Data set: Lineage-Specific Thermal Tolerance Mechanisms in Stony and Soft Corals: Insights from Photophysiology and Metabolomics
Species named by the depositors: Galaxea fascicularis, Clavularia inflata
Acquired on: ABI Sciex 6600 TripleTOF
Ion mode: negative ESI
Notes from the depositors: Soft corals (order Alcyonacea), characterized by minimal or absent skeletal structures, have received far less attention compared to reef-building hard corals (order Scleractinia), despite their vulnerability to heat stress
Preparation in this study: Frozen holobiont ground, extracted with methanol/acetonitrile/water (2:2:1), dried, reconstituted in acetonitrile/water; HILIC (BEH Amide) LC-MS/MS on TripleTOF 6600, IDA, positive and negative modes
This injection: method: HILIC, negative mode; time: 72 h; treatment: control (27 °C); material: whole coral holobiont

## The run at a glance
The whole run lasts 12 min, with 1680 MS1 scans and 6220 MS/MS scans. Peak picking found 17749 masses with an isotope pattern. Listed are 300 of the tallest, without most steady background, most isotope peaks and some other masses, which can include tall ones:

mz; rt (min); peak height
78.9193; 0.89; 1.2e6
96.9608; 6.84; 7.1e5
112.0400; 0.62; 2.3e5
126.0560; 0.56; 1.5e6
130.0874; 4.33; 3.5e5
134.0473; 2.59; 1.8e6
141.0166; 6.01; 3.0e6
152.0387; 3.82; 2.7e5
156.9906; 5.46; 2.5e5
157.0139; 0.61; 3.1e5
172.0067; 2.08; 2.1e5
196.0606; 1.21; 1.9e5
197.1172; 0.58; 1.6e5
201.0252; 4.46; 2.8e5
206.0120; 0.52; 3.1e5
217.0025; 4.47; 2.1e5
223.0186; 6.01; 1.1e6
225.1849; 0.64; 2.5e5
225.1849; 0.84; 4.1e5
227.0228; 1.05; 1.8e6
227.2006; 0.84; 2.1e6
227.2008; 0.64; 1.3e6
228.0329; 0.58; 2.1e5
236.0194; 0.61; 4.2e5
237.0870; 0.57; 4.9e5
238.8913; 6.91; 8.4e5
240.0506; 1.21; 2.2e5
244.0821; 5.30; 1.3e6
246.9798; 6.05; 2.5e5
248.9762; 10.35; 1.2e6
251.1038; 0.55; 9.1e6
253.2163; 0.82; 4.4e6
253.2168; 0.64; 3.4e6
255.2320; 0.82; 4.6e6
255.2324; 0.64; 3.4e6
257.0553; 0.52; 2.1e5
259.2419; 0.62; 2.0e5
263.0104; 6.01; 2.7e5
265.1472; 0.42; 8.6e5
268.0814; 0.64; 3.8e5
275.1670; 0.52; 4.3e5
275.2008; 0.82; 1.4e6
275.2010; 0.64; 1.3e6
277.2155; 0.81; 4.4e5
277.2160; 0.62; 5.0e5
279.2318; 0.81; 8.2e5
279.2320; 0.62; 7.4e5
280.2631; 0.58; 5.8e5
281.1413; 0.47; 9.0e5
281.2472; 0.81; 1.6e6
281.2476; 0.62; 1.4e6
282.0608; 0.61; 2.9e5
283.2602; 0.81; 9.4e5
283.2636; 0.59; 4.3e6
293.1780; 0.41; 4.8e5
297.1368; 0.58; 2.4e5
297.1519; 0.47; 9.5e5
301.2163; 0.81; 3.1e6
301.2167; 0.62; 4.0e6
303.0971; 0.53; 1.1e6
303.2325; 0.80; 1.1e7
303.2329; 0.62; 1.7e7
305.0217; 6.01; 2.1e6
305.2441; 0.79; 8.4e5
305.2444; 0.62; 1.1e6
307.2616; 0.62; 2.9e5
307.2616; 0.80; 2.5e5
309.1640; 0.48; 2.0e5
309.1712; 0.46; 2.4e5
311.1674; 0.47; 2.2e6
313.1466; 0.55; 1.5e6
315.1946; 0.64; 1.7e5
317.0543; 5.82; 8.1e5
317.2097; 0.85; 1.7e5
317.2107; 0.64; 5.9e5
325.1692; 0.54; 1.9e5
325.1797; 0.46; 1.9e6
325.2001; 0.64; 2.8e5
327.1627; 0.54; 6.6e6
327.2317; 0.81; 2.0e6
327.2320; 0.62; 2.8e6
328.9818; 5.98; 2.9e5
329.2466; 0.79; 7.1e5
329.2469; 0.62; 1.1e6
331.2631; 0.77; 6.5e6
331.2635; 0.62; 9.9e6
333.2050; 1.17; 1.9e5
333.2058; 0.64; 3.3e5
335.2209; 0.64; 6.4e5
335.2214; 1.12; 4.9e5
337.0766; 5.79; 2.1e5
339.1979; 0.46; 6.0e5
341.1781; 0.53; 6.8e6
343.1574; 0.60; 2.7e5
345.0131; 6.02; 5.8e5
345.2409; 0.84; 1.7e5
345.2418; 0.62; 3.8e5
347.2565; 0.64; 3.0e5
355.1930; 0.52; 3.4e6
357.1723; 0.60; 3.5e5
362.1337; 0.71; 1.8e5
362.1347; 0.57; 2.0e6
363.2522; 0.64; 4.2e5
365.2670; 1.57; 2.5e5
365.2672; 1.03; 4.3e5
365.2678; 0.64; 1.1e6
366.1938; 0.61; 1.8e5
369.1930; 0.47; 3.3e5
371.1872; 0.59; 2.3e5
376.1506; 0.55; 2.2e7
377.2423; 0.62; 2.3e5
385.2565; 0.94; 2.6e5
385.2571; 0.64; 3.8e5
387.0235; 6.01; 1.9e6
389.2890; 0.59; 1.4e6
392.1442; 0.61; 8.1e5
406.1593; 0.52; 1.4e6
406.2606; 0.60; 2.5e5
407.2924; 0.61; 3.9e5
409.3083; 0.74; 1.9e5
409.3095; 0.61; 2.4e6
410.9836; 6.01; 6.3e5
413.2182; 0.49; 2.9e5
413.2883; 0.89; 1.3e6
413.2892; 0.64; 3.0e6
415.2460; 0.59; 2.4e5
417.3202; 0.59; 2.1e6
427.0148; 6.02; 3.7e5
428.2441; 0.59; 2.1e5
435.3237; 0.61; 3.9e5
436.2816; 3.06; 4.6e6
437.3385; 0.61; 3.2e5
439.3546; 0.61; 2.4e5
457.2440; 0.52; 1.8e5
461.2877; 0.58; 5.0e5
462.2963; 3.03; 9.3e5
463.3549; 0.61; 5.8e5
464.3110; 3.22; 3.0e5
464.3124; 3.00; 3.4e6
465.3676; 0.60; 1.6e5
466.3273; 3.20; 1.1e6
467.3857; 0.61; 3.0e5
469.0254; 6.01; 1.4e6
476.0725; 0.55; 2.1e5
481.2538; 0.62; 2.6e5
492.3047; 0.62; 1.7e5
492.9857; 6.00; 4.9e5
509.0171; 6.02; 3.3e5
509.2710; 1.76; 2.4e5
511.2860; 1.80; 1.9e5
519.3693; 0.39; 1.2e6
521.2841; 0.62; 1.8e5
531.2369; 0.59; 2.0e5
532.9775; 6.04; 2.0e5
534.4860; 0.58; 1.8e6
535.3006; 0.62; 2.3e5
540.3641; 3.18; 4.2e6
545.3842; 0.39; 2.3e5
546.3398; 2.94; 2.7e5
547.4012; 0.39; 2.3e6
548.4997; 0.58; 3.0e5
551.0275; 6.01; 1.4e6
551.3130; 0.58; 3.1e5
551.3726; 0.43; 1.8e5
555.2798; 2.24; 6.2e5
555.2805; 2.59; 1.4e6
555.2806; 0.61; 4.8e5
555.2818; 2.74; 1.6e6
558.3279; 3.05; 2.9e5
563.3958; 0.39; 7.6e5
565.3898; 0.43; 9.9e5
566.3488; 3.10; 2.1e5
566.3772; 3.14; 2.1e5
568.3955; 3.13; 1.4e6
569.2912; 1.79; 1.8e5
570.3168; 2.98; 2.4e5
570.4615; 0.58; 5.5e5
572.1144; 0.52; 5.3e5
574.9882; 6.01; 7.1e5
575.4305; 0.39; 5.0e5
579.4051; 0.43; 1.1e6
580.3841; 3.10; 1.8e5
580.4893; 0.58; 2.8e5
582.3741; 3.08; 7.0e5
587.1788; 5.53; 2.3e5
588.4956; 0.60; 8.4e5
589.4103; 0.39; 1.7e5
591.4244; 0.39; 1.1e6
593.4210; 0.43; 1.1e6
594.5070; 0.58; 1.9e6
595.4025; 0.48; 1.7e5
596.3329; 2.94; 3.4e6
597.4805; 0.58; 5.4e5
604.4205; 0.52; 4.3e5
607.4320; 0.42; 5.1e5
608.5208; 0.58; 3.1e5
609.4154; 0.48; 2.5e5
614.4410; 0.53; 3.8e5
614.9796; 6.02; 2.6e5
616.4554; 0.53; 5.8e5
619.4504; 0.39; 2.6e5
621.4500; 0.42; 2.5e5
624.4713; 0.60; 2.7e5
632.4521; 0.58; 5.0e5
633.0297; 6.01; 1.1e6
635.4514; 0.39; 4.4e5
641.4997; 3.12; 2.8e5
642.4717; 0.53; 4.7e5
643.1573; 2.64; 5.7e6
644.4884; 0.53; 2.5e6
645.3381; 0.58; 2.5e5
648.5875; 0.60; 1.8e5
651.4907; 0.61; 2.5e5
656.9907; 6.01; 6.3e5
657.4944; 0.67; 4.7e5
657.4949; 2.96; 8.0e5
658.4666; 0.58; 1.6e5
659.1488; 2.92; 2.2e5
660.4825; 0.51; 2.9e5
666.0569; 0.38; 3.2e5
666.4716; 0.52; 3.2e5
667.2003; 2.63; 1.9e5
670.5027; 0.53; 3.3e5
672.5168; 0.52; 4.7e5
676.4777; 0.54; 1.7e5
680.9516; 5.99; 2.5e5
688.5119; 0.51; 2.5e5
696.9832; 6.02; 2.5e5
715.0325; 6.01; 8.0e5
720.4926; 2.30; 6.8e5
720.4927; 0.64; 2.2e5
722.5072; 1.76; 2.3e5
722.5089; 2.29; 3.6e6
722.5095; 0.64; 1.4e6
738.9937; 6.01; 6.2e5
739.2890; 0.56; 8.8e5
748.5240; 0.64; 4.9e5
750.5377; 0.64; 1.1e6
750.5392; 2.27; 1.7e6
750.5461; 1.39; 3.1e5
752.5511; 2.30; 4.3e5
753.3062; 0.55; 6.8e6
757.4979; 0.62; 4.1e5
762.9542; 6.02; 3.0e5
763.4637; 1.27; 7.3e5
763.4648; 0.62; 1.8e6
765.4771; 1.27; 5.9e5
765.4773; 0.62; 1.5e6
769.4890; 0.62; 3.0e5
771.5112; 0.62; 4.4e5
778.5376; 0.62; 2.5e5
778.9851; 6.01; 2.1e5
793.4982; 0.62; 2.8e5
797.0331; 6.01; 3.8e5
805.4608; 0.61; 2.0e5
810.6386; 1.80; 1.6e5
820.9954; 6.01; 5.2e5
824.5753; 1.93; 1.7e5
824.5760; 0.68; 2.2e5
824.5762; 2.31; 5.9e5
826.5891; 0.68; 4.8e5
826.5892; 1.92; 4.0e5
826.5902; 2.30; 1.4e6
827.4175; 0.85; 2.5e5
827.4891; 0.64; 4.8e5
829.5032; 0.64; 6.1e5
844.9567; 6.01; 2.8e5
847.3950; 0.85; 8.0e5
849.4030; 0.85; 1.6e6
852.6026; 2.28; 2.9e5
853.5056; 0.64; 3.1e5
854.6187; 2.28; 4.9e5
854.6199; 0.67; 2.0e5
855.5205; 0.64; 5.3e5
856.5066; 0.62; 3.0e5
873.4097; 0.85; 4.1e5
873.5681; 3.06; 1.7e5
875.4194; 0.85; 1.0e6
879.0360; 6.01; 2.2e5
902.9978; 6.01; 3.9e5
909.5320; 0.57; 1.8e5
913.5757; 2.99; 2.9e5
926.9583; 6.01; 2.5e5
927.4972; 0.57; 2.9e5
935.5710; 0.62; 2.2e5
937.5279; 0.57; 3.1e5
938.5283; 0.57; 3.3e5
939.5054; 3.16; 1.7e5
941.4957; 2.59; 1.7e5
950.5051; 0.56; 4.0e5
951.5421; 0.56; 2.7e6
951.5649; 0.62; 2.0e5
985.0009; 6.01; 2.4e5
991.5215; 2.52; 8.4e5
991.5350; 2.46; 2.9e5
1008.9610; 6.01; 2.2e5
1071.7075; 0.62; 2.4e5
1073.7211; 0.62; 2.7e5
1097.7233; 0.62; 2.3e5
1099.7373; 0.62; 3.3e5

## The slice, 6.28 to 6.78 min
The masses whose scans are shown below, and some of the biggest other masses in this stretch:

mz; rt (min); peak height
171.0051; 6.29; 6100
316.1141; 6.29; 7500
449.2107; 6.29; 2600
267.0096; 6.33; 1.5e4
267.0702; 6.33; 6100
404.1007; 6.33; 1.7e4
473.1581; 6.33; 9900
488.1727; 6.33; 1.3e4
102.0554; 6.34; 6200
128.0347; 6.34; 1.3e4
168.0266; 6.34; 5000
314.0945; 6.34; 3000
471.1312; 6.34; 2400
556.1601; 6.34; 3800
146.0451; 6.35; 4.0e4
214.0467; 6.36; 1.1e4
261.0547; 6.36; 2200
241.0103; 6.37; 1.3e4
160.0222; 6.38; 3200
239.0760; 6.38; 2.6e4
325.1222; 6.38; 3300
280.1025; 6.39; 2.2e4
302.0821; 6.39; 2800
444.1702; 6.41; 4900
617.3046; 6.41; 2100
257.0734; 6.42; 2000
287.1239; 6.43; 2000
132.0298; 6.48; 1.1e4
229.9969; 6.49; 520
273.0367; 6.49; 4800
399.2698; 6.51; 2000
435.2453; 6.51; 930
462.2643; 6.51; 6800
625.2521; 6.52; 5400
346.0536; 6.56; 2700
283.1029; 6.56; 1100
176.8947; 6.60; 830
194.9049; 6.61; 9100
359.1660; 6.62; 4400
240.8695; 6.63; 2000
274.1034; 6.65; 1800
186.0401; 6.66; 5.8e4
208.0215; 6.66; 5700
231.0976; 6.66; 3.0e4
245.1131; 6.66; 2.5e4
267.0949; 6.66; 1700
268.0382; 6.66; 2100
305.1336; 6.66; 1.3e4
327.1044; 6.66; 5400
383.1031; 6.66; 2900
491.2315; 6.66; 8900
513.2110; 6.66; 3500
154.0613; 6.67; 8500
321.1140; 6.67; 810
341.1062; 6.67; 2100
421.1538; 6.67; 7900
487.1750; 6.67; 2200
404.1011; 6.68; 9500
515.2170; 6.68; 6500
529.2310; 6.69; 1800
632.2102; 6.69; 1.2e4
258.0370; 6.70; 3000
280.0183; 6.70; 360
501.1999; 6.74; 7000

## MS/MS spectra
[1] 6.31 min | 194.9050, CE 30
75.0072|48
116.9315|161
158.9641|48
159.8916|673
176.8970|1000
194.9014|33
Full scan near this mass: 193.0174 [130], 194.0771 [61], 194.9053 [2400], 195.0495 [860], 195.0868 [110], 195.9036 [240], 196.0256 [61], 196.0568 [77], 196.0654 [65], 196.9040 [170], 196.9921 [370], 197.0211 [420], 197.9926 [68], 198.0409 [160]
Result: Likely inorganic or metal-containing ion.

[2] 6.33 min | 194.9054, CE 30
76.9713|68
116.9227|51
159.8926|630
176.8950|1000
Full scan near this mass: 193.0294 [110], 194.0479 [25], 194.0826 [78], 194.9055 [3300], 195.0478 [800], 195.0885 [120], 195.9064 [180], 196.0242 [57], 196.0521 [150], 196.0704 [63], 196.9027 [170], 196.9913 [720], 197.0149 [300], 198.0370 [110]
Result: Likely inorganic or metal-containing ion.

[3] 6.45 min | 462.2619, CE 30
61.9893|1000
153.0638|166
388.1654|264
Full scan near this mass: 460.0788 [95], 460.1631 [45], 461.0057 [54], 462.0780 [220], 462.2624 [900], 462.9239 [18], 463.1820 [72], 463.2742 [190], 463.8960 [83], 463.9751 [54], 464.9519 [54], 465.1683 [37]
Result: Ion formula probably C29H36NO4-.

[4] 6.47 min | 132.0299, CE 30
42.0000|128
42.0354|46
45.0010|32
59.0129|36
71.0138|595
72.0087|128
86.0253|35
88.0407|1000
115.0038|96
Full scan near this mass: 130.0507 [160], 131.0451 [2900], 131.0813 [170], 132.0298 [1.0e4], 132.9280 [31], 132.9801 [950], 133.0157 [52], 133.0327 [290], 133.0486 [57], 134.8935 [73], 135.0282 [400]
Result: Ion formula C4H6NO4-; adduct and structure open. Class: Carboxylic acids and derivatives.
Assigned peaks:
42.0000 CNO-
42.0354 C2H4N-
71.0138 C3H3O2-
72.0087 C2H2NO2-
88.0407 C3H6NO2-
115.0038 C4H3O4-

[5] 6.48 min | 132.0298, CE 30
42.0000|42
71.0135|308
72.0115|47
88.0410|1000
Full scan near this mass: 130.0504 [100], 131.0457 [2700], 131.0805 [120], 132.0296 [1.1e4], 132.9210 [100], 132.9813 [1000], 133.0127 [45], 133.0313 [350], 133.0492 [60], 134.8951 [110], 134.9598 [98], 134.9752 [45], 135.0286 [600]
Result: Aspartic acid, NC(CC(=O)O)C(=O)O; C4H7NO4, [M-H]-. No standard was run. Class: Carboxylic acids and derivatives.
Structure candidates for C4H7NO4 [M-H]-, most likely first:
0.95 Aspartic acid, NC(CC(=O)O)C(=O)O
0.05 other
Assigned peaks:
42.0000 CNO-
71.0135 C3H3O2-
88.0410 C3H6NO2-

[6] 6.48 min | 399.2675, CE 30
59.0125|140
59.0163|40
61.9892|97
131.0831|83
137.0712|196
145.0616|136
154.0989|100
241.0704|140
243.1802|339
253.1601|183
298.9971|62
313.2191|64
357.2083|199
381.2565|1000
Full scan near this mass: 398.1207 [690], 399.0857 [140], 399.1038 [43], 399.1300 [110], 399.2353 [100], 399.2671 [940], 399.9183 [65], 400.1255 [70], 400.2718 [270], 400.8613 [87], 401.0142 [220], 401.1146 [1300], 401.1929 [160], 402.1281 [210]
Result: Mass differences fit H2O to 381.2565. By mass alone: 59.0125 C2H3O2-. Formula candidates: C21H39N2O3S- 0.15.

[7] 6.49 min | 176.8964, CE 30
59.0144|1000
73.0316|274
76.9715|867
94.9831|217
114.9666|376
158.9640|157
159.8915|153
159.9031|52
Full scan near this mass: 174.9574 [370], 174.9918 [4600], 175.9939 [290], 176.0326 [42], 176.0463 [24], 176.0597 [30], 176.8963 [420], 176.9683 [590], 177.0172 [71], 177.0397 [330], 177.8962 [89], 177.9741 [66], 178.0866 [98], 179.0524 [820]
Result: Likely inorganic or metal-containing ion. The spectrum may be mixed.

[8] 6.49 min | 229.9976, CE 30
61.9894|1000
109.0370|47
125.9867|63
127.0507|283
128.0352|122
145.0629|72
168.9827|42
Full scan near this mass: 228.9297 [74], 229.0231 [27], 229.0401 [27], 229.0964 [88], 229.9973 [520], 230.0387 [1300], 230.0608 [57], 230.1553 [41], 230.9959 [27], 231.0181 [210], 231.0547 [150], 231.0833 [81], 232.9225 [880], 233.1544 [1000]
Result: Unassigned. The spectrum may be mixed.

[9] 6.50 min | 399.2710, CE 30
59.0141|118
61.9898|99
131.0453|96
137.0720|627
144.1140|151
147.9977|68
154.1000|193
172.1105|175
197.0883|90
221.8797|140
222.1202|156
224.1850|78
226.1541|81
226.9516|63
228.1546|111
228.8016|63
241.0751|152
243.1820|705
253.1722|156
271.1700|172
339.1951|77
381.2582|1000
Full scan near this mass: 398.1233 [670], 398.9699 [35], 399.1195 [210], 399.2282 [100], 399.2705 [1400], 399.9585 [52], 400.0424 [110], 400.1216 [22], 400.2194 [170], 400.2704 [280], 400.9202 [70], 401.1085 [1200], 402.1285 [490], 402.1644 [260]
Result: By mass alone: 59.0141 C2H3O2-.

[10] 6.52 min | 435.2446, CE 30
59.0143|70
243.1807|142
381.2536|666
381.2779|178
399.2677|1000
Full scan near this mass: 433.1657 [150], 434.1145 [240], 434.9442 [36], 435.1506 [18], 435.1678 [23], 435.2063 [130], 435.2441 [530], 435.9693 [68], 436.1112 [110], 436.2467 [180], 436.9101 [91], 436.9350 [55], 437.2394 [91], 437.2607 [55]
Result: Mass differences fit HCl to 399.2677. By mass alone: 59.0143 C2H3O2-.

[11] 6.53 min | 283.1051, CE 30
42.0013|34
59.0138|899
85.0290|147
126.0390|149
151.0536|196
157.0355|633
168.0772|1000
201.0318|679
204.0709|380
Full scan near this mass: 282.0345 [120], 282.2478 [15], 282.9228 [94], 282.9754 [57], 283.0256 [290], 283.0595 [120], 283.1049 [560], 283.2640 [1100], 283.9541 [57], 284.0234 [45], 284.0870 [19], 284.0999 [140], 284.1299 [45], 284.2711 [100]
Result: Ion formula probably C11H15N4O5-. The spectrum may be mixed.
Structure candidates for C11H16N4O5 [M-H]-, most likely first:
0.19 Cn1cnc(CC(NC(=O)C(N)CC(=O)O)C(=O)O)c1 (in silico)
0.81 other
Assigned peaks:
59.0138 C2H3O2-
85.0290 C4H5O2-
126.0390 C2H8NO5-
157.0355 C4H5N4O3-
168.0772 C7H10N3O2-

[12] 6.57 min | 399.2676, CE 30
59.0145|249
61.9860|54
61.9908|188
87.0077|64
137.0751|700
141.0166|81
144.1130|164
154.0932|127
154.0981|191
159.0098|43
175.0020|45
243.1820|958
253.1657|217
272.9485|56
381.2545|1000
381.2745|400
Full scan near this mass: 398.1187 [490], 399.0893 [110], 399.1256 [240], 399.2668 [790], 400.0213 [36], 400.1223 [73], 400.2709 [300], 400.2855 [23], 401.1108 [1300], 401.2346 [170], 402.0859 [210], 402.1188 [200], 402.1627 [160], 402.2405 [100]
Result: By mass alone: 87.0077 C3H3O3-, 59.0145 C2H3O2-.

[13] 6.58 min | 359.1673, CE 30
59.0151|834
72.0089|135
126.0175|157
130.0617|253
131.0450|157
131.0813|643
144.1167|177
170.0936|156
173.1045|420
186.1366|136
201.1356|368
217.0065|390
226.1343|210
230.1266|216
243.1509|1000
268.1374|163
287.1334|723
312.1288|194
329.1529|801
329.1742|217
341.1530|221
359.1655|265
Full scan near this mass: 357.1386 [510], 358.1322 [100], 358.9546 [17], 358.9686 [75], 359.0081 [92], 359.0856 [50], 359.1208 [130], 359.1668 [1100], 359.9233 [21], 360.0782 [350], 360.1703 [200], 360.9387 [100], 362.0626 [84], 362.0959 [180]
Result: Likely formula C13H24N6O6 ([M-H]-, ion C13H23N6O6-). Class: Polypeptides. This scan alone may not settle the call.
Assigned peaks:
59.0151 C2H3O2-
72.0089 C2H2NO2-
130.0617 C4H8N3O2-
131.0450 C4H7N2O3-
131.0813 C5H11N2O2-
170.0936 C7H12N3O2-
173.1045 C6H13N4O2-
186.1366 C7H16N5O-
201.1356 C8H17N4O2-
230.1266 C8H16N5O3-
287.1334 C11H19N4O5-
312.1288 C12H18N5O5-
341.1530 C13H21N6O5-
359.1655 precursor

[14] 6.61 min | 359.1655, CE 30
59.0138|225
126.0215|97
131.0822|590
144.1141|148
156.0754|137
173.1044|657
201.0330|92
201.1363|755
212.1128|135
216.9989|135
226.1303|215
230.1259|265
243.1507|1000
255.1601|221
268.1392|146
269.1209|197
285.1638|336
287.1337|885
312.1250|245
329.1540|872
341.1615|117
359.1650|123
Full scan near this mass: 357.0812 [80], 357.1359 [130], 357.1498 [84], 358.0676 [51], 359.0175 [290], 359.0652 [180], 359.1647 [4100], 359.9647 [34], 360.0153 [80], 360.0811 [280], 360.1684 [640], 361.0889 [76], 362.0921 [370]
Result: Likely formula C13H24N6O6 ([M-H]-, ion C13H23N6O6-). Class: Polypeptides.
Assigned peaks:
59.0138 C2H3O2-
131.0822 C5H11N2O2-
144.1141 C6H14N3O-
173.1044 C6H13N4O2-
201.1363 C8H17N4O2-
230.1259 C8H16N5O3-
268.1392 C11H18N5O3-
269.1209 C6H17N6O6-
287.1337 C11H19N4O5-
329.1540 C12H21N6O5-
359.1650 precursor

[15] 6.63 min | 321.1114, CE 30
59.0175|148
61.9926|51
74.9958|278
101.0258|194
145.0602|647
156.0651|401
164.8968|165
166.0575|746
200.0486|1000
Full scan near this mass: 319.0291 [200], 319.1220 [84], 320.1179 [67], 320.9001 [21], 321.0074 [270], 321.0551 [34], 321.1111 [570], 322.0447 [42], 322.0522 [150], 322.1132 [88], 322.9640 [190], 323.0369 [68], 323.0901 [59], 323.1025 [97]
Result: Ion formula probably C20H17O4-. This scan alone may not settle the call. Much of the strong signal is not assigned to this ion.

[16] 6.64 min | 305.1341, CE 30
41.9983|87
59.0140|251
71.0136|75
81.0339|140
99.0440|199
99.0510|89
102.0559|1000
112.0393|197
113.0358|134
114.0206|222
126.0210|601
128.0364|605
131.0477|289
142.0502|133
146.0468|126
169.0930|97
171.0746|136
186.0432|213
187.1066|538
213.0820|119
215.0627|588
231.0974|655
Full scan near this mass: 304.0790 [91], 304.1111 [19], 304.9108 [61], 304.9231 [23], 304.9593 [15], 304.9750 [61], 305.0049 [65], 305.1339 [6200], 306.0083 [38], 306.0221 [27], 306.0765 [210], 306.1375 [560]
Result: Ion formula probably C12H21N2O7-. Another ion of the same compound would help confirm this.
Assigned peaks:
41.9983 CNO-
59.0140 C2H3O2-
71.0136 C3H3O2-
81.0339 C5H5O-
99.0440 C5H7O2-
102.0559 C4H8NO2-
112.0393 C5H6NO2-
113.0358 C4H5N2O2-
114.0206 C4H4NO3-
126.0210 C5H4NO3-
128.0364 C5H6NO3-
131.0477 C4H7N2O3-
142.0502 C6H8NO3-
146.0468 C5H8NO4-
187.1066 C8H15N2O3-
231.0974 C9H15N2O5-

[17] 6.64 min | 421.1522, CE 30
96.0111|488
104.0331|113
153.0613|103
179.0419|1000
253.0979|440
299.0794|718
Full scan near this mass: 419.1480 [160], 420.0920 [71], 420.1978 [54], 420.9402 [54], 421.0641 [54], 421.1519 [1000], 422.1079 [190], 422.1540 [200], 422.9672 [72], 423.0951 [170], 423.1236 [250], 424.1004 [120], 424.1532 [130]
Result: By mass alone: 104.0331 C3H6NO3-. Formula candidates: C19H25N4O5S- 0.17.

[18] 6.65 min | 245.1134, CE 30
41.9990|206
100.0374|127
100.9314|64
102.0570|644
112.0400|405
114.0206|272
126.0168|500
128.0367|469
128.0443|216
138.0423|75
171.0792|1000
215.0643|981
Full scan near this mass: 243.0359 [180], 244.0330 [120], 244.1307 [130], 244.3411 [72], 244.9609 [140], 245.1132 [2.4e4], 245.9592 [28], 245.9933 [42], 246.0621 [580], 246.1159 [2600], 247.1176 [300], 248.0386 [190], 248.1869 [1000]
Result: Appears at about the same time as scan 16, and the two masses fit one molecule, C10H18N2O5, as [M+CH3COO]- there and [M-H]- here. The ion is then C10H17N2O5-.
Assigned peaks:
41.9990 CNO-
102.0570 C4H8NO2-
112.0400 C5H6NO2-
114.0206 C4H4NO3-
128.0367 C5H6NO3-
215.0643 C8H11N2O5-

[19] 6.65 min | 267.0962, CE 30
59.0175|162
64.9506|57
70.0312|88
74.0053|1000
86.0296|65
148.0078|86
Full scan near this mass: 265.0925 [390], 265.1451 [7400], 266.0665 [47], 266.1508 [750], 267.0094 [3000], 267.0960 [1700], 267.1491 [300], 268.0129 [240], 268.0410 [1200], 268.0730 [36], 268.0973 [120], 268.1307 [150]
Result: Appears at about the same time as scan 16, and the two masses fit one molecule, C10H18N2O5, as [M+CH3COO]- there and [M+Na-2H]- here. That would make the ion C10H16N2NaO5-.
Assigned peaks:
70.0312 C3H4NO-

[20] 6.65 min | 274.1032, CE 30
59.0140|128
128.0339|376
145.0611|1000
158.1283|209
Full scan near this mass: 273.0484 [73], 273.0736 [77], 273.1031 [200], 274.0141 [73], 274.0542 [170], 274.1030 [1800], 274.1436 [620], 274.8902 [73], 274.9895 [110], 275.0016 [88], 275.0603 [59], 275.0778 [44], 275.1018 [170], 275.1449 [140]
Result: Ion formula C10H16N3O6-; adduct and structure open. Class: Carboxylic acids and derivatives.
Assigned peaks:
59.0140 C2H3O2-
128.0339 C5H6NO3-
145.0611 C5H9N2O3-
158.1283 C7H16N3O-

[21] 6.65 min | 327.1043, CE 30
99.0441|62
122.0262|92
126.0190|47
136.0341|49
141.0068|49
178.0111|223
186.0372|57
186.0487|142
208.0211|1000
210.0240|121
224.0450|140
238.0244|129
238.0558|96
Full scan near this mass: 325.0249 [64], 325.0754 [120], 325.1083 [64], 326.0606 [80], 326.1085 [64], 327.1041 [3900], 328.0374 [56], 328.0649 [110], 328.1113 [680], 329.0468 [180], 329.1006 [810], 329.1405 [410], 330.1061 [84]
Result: No confident match or formula.

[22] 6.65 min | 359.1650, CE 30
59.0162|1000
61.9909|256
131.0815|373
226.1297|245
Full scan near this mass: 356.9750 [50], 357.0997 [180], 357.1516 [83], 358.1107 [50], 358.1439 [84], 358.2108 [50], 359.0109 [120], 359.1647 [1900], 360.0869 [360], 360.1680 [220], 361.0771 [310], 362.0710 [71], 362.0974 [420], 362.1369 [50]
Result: Ion formula C13H23N6O6-; adduct and structure open. This scan alone may not settle the call. Much of the strong signal is not assigned to this ion.

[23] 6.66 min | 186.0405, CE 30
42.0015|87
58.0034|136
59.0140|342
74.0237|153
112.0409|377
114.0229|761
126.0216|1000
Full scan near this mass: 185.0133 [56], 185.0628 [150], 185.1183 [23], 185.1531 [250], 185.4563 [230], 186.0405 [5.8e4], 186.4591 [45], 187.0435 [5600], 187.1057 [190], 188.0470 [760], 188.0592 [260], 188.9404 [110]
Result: Ion formula probably C7H8NO5-. This scan alone may not settle the call. Much of the strong signal is not assigned to this ion.

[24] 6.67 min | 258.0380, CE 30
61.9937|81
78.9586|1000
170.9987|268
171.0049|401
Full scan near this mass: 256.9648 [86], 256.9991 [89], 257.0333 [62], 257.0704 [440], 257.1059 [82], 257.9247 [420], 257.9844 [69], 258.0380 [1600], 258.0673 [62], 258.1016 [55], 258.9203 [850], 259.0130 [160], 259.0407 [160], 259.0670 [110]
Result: Tentatively glycero-3-phosphoserine, NC(COP(=O)(O)OCC(O)CO)C(=O)O (C6H14NO8P, [M-H]-). Class: Glycerophospholipids. This scan alone may not settle the call.
Structure candidates for C6H14NO8P [M-H]-, most likely first:
0.59 glycero-3-phosphoserine, NC(COP(=O)(O)OCC(O)CO)C(=O)O
0.04 NC(COP(=O)(O)OC(CO)CO)C(=O)O
0.37 other
Assigned peaks:
78.9586 O3P-
171.0049 C3H8O6P-

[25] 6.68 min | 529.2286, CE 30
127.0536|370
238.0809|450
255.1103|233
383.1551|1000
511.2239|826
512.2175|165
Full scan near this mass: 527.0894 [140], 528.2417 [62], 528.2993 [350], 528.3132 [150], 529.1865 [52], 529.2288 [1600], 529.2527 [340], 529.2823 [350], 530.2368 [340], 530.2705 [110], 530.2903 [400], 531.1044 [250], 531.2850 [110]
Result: Ion formula probably C20H33N8O9-. This scan alone may not settle the call.
Assigned peaks:
127.0536 C10H7-
511.2239 C20H31N8O8-

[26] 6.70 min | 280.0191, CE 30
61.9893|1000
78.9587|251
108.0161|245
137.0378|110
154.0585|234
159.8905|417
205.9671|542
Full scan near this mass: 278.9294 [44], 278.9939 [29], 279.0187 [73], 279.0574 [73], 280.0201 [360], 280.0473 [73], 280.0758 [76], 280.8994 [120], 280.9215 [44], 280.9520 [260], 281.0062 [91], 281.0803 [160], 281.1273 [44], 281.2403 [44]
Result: Comes out with scan 24, and together they fit one molecule, C6H14NO8P, as [M-H]- there and [M+Na-2H]- here. The ion is then C6H12NNaO8P-.

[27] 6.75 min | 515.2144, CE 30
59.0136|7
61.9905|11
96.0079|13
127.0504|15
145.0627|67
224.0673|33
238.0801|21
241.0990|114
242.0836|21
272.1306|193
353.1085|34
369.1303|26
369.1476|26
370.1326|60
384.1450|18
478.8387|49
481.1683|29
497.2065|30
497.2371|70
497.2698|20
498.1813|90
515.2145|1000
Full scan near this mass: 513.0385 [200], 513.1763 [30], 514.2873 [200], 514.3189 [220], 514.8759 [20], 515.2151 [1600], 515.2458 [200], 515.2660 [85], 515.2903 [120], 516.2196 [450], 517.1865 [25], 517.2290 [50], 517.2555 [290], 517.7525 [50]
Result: Mass differences fit H2O to 497.2065. Formula candidates: C30H31N2O6- 0.11.

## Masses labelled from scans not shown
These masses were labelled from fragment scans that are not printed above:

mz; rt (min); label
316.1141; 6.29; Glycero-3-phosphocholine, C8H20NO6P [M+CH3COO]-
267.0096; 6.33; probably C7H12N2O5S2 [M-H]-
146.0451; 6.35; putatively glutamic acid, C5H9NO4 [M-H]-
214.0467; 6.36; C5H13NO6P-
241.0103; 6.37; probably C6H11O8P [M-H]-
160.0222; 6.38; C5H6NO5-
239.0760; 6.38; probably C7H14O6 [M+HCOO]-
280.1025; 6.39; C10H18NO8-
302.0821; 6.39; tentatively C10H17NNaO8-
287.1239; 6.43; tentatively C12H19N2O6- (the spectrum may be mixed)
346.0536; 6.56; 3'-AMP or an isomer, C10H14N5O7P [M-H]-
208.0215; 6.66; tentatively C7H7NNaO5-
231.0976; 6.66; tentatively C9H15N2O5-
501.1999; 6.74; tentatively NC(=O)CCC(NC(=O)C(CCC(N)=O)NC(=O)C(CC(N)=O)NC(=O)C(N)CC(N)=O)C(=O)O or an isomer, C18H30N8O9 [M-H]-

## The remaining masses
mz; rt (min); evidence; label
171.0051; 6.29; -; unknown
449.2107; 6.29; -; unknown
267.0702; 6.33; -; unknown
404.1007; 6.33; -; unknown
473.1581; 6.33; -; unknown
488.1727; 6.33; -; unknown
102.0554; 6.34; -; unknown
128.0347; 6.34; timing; probably [M-H-H2O]- of the molecule that gives 146.0451 (putatively glutamic acid)
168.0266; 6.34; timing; probably [M+Na-2H]- of the molecule that gives 146.0451 (putatively glutamic acid)
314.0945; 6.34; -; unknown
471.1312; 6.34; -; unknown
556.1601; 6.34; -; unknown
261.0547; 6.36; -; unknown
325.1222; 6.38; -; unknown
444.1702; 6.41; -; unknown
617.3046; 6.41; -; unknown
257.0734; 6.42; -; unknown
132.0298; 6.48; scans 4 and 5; Aspartic acid, C4H7NO4 [M-H]-
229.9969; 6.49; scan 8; unknown
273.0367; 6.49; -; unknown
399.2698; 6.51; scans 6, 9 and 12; unknown
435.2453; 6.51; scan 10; unknown
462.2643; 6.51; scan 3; tentatively C29H36NO4-
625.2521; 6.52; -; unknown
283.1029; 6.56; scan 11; tentatively C11H15N4O5- (the spectrum may be mixed)
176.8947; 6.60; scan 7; probably an inorganic or metal-containing ion
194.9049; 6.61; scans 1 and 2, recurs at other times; probably an inorganic or metal-containing ion (perhaps background, or a peak's tail)
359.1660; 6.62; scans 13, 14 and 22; probably C13H24N6O6 [M-H]-
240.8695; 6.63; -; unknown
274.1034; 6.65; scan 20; C10H16N3O6-
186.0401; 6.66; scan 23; tentatively C7H8NO5- (the spectrum may be mixed)
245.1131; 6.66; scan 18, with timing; probably [M-H]- of the molecule that gives 267.0949 (C10H18N2O5)
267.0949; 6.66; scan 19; probably C10H18N2O5 [M+Na-2H]- (the spectrum may be mixed)
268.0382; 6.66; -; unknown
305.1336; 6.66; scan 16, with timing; probably [M+CH3COO]- of the molecule that gives 267.0949 (C10H18N2O5)
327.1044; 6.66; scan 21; unknown
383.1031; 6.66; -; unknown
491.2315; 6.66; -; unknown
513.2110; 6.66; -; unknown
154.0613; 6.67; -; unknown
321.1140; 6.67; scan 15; tentatively C20H17O4- (the spectrum may be mixed)
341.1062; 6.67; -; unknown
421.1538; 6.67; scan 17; unknown
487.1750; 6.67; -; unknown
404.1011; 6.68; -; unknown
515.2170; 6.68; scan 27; unknown
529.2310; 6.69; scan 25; tentatively C20H33N8O9-
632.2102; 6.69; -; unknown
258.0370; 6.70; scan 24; tentatively glycero-3-phosphoserine, C6H14NO8P [M-H]-
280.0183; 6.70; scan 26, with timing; probably [M+Na-2H]- of the molecule that gives 258.0370 (tentatively glycero-3-phosphoserine)

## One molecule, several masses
- At 6.35 min, 3 masses probably come from one molecule, putatively glutamic acid (C5H9NO4): 146.0451 [M-H]-, 168.0266 [M+Na-2H]- and 128.0347 [M-H-H2O]-.
- At 6.66 min, 3 masses probably come from one molecule, C10H18N2O5: 267.0949 [M+Na-2H]-, 245.1131 [M-H]- and 305.1336 [M+CH3COO]-.
- At 6.70 min, 2 masses probably come from one molecule, tentatively glycero-3-phosphoserine (C6H14NO8P): 258.0370 [M-H]- and 280.0183 [M+Na-2H]-.